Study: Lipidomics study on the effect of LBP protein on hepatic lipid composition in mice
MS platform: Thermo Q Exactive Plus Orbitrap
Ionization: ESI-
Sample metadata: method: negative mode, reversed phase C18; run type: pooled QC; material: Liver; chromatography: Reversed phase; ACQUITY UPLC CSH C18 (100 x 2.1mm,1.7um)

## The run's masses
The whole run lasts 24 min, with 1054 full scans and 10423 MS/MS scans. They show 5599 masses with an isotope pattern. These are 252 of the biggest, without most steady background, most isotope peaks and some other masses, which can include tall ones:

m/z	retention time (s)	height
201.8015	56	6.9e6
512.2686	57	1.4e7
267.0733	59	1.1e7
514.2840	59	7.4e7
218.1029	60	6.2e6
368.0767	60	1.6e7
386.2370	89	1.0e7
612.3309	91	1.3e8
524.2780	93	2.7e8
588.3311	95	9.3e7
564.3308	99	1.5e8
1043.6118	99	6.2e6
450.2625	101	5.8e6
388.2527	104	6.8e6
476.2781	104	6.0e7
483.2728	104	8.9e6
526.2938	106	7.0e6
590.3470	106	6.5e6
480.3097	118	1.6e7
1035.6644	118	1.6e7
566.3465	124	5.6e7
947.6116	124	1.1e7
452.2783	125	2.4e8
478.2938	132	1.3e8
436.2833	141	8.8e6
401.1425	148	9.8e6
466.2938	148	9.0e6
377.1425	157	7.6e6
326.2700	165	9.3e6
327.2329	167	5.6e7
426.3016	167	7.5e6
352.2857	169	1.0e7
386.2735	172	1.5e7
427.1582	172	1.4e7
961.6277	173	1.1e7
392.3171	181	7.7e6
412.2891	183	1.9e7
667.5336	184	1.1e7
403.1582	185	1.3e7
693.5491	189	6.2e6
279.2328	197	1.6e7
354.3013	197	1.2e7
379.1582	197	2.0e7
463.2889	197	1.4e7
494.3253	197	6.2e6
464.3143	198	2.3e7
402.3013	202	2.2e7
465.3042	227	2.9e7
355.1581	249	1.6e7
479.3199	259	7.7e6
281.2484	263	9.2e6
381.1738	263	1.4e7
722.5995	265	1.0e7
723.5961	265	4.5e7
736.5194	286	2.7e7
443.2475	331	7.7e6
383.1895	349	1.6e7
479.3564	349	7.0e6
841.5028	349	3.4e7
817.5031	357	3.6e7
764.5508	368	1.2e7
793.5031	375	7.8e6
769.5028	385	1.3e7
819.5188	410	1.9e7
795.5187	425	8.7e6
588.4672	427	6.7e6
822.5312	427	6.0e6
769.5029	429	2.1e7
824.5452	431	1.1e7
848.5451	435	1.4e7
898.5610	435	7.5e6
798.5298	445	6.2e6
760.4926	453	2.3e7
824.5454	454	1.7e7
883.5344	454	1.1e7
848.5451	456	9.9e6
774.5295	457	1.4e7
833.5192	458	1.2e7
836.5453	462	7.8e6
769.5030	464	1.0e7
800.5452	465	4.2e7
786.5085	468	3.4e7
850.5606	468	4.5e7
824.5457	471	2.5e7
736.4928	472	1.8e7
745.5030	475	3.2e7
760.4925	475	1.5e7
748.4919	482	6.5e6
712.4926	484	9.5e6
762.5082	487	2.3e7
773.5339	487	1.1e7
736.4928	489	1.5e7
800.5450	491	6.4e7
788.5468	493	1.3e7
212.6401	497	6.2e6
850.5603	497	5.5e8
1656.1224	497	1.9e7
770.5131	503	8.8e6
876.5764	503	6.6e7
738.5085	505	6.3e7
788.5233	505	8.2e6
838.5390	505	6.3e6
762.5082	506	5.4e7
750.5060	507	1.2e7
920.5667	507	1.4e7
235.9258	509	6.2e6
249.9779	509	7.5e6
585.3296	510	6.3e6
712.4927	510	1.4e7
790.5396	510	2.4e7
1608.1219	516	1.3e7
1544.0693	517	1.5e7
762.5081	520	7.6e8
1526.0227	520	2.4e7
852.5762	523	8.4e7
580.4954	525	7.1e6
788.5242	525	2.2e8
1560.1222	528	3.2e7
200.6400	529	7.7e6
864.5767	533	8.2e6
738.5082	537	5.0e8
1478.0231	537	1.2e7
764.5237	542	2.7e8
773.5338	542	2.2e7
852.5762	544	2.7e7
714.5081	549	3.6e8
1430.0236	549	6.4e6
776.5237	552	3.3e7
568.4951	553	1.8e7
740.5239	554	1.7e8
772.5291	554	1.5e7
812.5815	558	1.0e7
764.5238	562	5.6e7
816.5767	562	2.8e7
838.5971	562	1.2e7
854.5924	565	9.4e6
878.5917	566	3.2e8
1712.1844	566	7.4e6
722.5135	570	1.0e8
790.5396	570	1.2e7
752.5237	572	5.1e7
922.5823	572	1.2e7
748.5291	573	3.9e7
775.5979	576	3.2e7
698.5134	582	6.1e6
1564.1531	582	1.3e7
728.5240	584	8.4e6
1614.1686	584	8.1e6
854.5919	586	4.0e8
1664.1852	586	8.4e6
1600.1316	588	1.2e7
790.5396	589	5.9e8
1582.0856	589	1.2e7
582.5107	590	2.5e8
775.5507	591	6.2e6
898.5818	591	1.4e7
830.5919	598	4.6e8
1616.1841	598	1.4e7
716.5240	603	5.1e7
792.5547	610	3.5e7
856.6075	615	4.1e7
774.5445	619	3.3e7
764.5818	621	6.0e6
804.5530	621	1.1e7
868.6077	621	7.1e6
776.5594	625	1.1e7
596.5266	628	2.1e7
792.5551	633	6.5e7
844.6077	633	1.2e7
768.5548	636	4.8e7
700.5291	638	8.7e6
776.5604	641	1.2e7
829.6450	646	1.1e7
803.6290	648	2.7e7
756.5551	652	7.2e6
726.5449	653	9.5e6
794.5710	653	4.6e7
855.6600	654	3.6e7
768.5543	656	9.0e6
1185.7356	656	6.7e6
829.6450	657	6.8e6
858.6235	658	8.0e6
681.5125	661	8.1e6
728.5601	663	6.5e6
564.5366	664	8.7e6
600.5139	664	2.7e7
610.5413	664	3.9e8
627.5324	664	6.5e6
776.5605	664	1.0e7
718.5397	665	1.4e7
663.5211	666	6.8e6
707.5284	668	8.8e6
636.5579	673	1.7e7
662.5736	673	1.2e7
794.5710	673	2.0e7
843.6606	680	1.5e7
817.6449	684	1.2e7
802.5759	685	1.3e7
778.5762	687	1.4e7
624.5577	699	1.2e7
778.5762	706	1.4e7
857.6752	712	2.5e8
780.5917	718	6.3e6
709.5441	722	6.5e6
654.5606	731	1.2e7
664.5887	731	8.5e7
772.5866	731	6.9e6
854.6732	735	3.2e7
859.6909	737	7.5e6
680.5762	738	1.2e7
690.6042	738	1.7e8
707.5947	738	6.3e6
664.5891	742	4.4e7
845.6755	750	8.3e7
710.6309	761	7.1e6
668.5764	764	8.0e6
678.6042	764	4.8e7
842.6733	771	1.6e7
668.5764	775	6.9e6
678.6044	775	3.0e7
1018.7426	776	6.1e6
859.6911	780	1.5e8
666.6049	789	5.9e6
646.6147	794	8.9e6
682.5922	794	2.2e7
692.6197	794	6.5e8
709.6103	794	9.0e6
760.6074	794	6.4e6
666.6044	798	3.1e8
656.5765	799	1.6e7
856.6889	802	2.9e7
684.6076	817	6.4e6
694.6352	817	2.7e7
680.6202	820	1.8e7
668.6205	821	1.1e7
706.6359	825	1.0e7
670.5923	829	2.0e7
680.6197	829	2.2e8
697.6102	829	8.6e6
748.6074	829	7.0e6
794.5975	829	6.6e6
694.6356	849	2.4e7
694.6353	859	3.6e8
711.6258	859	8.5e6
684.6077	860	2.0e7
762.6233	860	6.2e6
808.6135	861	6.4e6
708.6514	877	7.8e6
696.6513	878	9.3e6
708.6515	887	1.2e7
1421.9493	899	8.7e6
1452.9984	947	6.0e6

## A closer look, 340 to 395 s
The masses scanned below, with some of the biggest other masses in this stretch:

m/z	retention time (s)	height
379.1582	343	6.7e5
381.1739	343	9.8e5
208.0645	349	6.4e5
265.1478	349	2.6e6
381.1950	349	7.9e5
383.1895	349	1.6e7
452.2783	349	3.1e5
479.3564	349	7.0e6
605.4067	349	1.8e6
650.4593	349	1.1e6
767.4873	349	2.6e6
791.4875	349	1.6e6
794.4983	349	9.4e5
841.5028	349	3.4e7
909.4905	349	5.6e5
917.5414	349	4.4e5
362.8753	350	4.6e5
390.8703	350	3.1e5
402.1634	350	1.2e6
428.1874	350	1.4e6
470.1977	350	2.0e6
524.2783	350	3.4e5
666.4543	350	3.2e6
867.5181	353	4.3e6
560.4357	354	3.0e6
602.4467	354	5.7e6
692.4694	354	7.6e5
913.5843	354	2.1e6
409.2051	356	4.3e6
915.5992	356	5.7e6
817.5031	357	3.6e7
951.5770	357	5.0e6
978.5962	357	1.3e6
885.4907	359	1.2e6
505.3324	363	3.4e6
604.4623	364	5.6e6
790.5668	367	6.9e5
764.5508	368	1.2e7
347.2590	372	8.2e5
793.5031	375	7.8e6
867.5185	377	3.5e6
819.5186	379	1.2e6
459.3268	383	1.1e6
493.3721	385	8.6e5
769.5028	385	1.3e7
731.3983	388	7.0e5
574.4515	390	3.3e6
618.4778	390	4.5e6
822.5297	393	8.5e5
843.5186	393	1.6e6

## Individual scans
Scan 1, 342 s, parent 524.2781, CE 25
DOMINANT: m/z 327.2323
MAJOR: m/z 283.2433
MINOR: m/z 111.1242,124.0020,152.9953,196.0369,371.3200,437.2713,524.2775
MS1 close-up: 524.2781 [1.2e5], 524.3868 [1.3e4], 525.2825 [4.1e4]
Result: Fragments are those of a lysophosphatidylethanolamine. Mass fits LPE 22:6, C27H44NO7P, as [M-H]-. Double-bond position and branching are not determined.
Peaks: 152.9953 C3H6O5P-; 196.0369 C5H11NO5P-; 283.2433 C21H31-; 327.2323 C22H31O2-; 371.3200 C25H41NO-•; 524.2775 C27H43NO7P- precursor

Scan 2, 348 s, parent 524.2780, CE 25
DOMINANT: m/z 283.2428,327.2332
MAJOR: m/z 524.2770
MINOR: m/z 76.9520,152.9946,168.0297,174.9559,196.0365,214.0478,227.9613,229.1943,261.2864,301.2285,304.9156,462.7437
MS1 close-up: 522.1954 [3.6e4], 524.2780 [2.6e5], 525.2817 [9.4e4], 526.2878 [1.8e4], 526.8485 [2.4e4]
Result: [M-H]- of LPE 22:6, C27H44NO7P (rule-based lipid annotation).
Peaks: 168.0297 C7H6NO4-; 214.0478 C5H13NO6P-; 283.2428 C21H31-; 327.2332 C22H31O2-; 524.2770 C27H43NO7P- precursor

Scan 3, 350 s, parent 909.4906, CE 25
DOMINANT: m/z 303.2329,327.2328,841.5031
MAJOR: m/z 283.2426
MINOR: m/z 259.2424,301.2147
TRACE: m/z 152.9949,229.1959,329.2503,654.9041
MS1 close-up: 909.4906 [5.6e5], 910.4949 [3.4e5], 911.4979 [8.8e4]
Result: Ion formula probably C49H75NaO12P-.
Peaks: 259.2424 C19H31-; 283.2426 C21H31-; 301.2147 C18H30NaO2-; 303.2329 C20H31O2-; 327.2328 C22H31O2-; 841.5031 C48H74O10P- (loss of CHNaO2)

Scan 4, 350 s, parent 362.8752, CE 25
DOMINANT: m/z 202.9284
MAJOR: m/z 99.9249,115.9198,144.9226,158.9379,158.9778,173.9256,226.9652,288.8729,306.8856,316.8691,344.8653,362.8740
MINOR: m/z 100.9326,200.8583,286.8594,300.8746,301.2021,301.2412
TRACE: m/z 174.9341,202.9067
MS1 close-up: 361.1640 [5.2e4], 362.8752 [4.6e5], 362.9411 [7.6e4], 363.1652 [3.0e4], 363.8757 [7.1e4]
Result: Reads as inorganic or metal-containing ion. Confidence 0.80.

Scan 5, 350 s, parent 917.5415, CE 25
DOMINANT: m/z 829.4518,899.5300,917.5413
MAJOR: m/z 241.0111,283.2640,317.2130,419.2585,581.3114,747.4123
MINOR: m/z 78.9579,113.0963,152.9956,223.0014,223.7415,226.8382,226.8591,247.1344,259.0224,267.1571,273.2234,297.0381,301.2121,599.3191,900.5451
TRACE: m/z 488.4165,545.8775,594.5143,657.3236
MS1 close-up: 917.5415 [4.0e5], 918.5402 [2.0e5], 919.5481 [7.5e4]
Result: Lipid PI 38:4;O2 (C47H83O15P, [M-H]-); chains and positions are not fixed. Confidence 0.92.
Peaks: 113.0963 C7H13O-; 152.9956 C3H6O5P-; 223.0014 C6H8O7P-; 241.0111 C6H10O8P-; 247.1344 C15H19O3-; 259.0224 C6H12O9P-; 283.2640 C18H35O2-; 297.0381 C9H14O9P-; 317.2130 C20H29O3-; 419.2585 C28H35O3-; 599.3191 C27H52O12P-; 829.4518 C42H70O14P- (loss of C5H12O); 899.5300 C47H80O14P- (loss of H2O); 917.5413 C47H82O15P- precursor

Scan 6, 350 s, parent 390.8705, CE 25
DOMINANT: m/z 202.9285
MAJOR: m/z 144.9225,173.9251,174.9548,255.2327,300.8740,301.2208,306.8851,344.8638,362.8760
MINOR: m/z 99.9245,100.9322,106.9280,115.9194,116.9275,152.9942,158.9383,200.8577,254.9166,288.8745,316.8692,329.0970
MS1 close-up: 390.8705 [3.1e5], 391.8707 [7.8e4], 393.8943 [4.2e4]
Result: Reads as inorganic or metal-containing ion. Confidence 0.80.

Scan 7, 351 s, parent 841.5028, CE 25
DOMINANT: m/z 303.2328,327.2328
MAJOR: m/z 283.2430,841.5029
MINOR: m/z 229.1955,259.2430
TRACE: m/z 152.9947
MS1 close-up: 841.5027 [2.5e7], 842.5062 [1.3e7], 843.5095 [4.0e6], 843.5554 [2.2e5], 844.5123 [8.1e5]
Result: [M-H]- of PG 20:4_22:6, C48H75O10P (rule-based lipid annotation).
Peaks: 229.1955 C17H25-; 259.2430 C19H31-; 283.2430 C21H31-; 303.2328 C20H31O2-; 327.2328 C22H31O2-; 841.5029 C48H74O10P- precursor

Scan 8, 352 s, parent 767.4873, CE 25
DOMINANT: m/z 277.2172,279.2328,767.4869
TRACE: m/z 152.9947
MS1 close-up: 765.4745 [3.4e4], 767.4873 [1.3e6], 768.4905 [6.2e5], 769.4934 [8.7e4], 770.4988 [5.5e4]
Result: Lipid: PG 18:2_18:3 (C42H73O10P, [M-H]-). Double-bond positions are not determined.
Peaks: 277.2172 C18H29O2-; 279.2328 C18H31O2-; 767.4869 C42H72O10P- precursor

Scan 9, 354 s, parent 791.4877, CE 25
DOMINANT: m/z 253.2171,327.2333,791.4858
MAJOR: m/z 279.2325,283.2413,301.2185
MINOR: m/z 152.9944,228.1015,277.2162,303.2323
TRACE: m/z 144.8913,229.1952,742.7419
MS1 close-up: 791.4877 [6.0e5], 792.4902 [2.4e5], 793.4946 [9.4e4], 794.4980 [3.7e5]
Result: Fragments are those of a phosphatidylglycerol (or its isomer BMP). Mass fits PG 16:1_22:6, C44H73O10P, as [M-H]-. Chain lengths come from the fragments; sn-positions and double-bond positions are open.
Peaks: 253.2171 C16H29O2-; 277.2162 C18H29O2-; 279.2325 C18H31O2-; 303.2323 C20H31O2-; 327.2333 C22H31O2-; 791.4858 C44H72O10P- precursor

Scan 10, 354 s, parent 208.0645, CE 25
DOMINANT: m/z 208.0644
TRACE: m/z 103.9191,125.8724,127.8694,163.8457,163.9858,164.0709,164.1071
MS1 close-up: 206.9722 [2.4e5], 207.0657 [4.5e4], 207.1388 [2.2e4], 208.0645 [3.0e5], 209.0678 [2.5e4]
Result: Ion formula probably C7H14NO4S-. A better scan would help confirm this.

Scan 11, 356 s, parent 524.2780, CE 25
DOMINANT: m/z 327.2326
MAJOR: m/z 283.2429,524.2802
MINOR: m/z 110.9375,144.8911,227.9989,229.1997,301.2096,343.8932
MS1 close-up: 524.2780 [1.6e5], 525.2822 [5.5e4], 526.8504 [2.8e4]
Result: C27H43NO7P-; most likely C27H44NO7P as [M-H]-. No structure assigned. Confidence 0.93.
Peaks: 283.2429 C21H31-; 327.2326 C22H31O2-; 524.2802 C27H43NO7P- precursor

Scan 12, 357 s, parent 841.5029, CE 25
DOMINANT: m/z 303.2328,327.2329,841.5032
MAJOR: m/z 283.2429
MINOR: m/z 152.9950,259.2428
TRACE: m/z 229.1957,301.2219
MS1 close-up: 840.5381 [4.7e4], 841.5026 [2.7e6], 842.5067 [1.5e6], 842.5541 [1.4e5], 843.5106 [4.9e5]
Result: PG 20:4_22:6, C48H75O10P, [M-H]-; phosphatidylglycerol (or its isomer BMP) by its class-specific fragments.
Peaks: 152.9950 C3H6O5P-; 259.2428 C19H31-; 283.2429 C21H31-; 303.2328 C20H31O2-; 327.2329 C22H31O2-; 841.5032 C48H74O10P- precursor

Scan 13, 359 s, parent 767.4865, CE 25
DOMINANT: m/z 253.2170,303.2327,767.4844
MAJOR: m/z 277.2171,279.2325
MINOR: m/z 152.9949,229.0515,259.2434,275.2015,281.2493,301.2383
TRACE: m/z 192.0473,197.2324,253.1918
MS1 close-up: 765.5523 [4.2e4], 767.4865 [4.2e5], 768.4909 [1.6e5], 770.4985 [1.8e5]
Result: Level 3: PG 36:5 | C42H73O10P | [M-H]-.
Peaks: 152.9949 C3H6O5P-; 253.2170 C16H29O2-; 259.2434 C19H31-; 275.2015 C18H27O2-; 277.2171 C18H29O2-; 279.2325 C18H31O2-; 281.2493 C18H33O2-; 301.2383 C17H33O4-; 303.2327 C20H31O2-; 767.4844 C42H72O10P- precursor

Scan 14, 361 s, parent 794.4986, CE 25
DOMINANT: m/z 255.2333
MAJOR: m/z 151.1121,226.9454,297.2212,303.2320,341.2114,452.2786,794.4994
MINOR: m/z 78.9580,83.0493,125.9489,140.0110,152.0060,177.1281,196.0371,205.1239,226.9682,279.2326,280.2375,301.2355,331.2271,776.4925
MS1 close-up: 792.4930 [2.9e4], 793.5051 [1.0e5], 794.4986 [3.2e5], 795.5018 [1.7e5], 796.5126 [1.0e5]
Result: Lipid PE 38:6;O2 (C43H74NO10P, [M-H]-); chains and positions are not fixed. Confidence 0.92.
Peaks: 83.0493 C5H7O-; 140.0110 C2H7NO4P-; 151.1121 C10H15O-; 177.1281 C12H17O-; 196.0371 C5H11NO5P-; 205.1239 C13H17O2-; 255.2333 C16H31O2-; 279.2326 C18H31O2-; 297.2212 C21H29O-; 303.2320 C20H31O2-; 331.2271 C21H31O3-; 341.2114 C22H29O3-; 452.2786 C21H43NO7P-; 794.4994 C43H73NO10P- precursor

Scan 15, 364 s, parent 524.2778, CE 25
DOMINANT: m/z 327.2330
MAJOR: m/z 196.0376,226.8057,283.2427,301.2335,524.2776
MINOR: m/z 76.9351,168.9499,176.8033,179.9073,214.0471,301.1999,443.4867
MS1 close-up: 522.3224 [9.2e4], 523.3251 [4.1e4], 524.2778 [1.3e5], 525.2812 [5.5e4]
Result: LPE 22:6, C27H44NO7P, [M-H]-; lysophosphatidylethanolamine by its class-specific fragments.
Peaks: 196.0376 C5H11NO5P-; 283.2427 C21H31-; 327.2330 C22H31O2-; 524.2776 C27H43NO7P- precursor

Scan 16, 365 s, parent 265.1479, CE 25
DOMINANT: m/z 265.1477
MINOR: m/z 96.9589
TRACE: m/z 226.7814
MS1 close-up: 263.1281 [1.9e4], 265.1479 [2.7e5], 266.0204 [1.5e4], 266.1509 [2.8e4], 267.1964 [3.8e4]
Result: Ion formula probably C12H25O4S-. A better scan would help confirm this.

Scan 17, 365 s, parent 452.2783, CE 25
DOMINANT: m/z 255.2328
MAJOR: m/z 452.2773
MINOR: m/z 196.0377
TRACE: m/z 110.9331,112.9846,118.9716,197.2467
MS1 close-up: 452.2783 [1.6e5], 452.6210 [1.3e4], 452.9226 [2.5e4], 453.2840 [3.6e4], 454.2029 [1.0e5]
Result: Lipid: LPE 16:0 (C21H44NO7P, [M-H]-).
Peaks: 196.0377 C5H11NO5P-; 255.2328 C16H31O2-; 452.2773 C21H43NO7P- precursor

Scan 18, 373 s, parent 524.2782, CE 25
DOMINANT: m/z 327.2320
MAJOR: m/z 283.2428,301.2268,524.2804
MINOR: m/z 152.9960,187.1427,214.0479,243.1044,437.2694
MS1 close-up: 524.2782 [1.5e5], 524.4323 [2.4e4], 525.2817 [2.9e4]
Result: Level 3: LPE 22:6 | C27H44NO7P | [M-H]-.
Peaks: 152.9960 C3H6O5P-; 214.0479 C5H13NO6P-; 283.2428 C21H31-; 327.2320 C22H31O2-; 524.2804 C27H43NO7P- precursor

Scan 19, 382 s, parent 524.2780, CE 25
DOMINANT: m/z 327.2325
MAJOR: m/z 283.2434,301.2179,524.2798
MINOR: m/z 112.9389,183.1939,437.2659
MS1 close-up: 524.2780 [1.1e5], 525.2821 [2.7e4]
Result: C27H43NO7P-; most likely C27H44NO7P as [M-H]-. No structure assigned. Confidence 0.94.
Peaks: 283.2434 C21H31-; 301.2179 C20H29O2-; 327.2325 C22H31O2-; 524.2798 C27H43NO7P- precursor

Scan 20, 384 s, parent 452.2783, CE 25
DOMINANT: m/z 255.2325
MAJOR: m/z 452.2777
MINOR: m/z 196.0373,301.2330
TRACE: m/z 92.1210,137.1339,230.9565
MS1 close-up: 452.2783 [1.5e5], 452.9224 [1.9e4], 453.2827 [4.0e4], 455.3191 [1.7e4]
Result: lysophosphatidylethanolamine; LPE 16:0; C21H44NO7P; [M-H]-.
Peaks: 196.0373 C5H11NO5P-; 255.2325 C16H31O2-; 452.2777 C21H43NO7P- precursor

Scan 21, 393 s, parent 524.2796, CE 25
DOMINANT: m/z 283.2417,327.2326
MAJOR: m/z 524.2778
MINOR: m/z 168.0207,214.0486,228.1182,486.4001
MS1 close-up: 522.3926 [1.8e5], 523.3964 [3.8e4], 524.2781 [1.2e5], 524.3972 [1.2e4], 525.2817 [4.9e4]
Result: LPE 22:6, C27H44NO7P, [M-H]-; lysophosphatidylethanolamine by its class-specific fragments.
Peaks: 214.0486 C5H13NO6P-; 327.2326 C22H31O2-; 524.2778 C27H43NO7P- precursor

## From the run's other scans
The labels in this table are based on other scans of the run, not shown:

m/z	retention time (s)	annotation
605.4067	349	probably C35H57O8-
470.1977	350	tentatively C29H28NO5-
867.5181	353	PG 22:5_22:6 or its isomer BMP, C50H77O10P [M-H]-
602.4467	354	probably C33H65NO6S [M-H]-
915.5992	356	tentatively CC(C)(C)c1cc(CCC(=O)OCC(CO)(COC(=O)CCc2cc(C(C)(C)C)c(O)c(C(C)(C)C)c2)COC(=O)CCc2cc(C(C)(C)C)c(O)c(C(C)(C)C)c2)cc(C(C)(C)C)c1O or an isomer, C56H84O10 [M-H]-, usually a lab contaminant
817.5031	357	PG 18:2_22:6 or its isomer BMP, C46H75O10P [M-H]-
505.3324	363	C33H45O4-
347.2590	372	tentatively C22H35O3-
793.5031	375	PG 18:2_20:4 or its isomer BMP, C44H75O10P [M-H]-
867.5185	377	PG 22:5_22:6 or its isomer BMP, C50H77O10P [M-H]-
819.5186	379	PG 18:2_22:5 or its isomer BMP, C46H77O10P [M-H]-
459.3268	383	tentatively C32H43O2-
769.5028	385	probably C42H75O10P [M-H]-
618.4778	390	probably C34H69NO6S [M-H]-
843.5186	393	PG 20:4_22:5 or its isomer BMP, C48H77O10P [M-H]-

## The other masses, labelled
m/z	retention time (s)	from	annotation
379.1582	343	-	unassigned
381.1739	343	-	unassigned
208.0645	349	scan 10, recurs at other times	tentatively C7H14NO4S- (perhaps background, or a peak's tail)
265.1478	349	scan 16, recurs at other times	tentatively C12H25O4S- (perhaps background, or a peak's tail)
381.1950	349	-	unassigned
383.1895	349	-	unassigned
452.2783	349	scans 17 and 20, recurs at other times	LPE 16:0, C21H44NO7P [M-H]- (perhaps background, or a peak's tail)
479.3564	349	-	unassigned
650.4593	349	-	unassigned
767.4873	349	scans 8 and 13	PG 18:2_18:3 or its isomer BMP, C42H73O10P [M-H]-
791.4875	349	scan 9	PG 16:1_22:6 or its isomer BMP, C44H73O10P [M-H]-
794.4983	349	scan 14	PE 38:6;O2, C43H74NO10P [M-H]-
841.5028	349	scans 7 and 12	PG 20:4_22:6 or its isomer BMP, C48H75O10P [M-H]-
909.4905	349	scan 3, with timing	probably [M-H+HCOONa]- of the molecule that gives 841.5028 (PG 20:4_22:6 or its isomer BMP)
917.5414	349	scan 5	PI 38:4;O2, C47H83O15P [M-H]-
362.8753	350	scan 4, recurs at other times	probably an inorganic or metal-containing ion (perhaps background, or a peak's tail)
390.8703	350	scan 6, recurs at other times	probably an inorganic or metal-containing ion (perhaps background, or a peak's tail)
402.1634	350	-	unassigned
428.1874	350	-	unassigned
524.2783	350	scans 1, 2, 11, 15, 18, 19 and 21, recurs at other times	LPE 22:6, C27H44NO7P [M-H]- (perhaps background, or a peak's tail)
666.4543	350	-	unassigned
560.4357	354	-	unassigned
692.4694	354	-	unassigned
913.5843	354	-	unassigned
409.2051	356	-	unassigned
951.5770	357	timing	probably [M+Cl]- of the molecule that gives 915.5992 (C56H84O10), usually a lab contaminant
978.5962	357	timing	probably [M+NO3]- of the molecule that gives 915.5992 (C56H84O10), usually a lab contaminant
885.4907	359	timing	probably [M-H+HCOONa]- of the molecule that gives 817.5031 (PG 18:2_22:6 or its isomer BMP)
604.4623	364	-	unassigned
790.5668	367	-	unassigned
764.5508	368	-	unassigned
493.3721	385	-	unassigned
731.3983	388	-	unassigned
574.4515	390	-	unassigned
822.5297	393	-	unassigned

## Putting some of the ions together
- At 349 s, 2 masses probably come from one molecule, PG 20:4_22:6 or its isomer BMP (C48H75O10P): 841.5028 [M-H]- and 909.4905 [M-H+HCOONa]-.
- At 356 s, 3 masses probably come from one molecule, tentatively CC(C)(C)c1cc(CCC(=O)OCC(CO)(COC(=O)CCc2cc(C(C)(C)C)c(O)c(C(C)(C)C)c2)COC(=O)CCc2cc(C(C)(C)C)c(O)c(C(C)(C)C)c2)cc(C(C)(C)C)c1O or an isomer (C56H84O10), usually a lab contaminant: 915.5992 [M-H]-, 951.5770 [M+Cl]- and 978.5962 [M+NO3]-.
- At 357 s, 2 masses probably come from one molecule, PG 18:2_22:6 or its isomer BMP (C46H75O10P): 817.5031 [M-H]- and 885.4907 [M-H+HCOONa]-.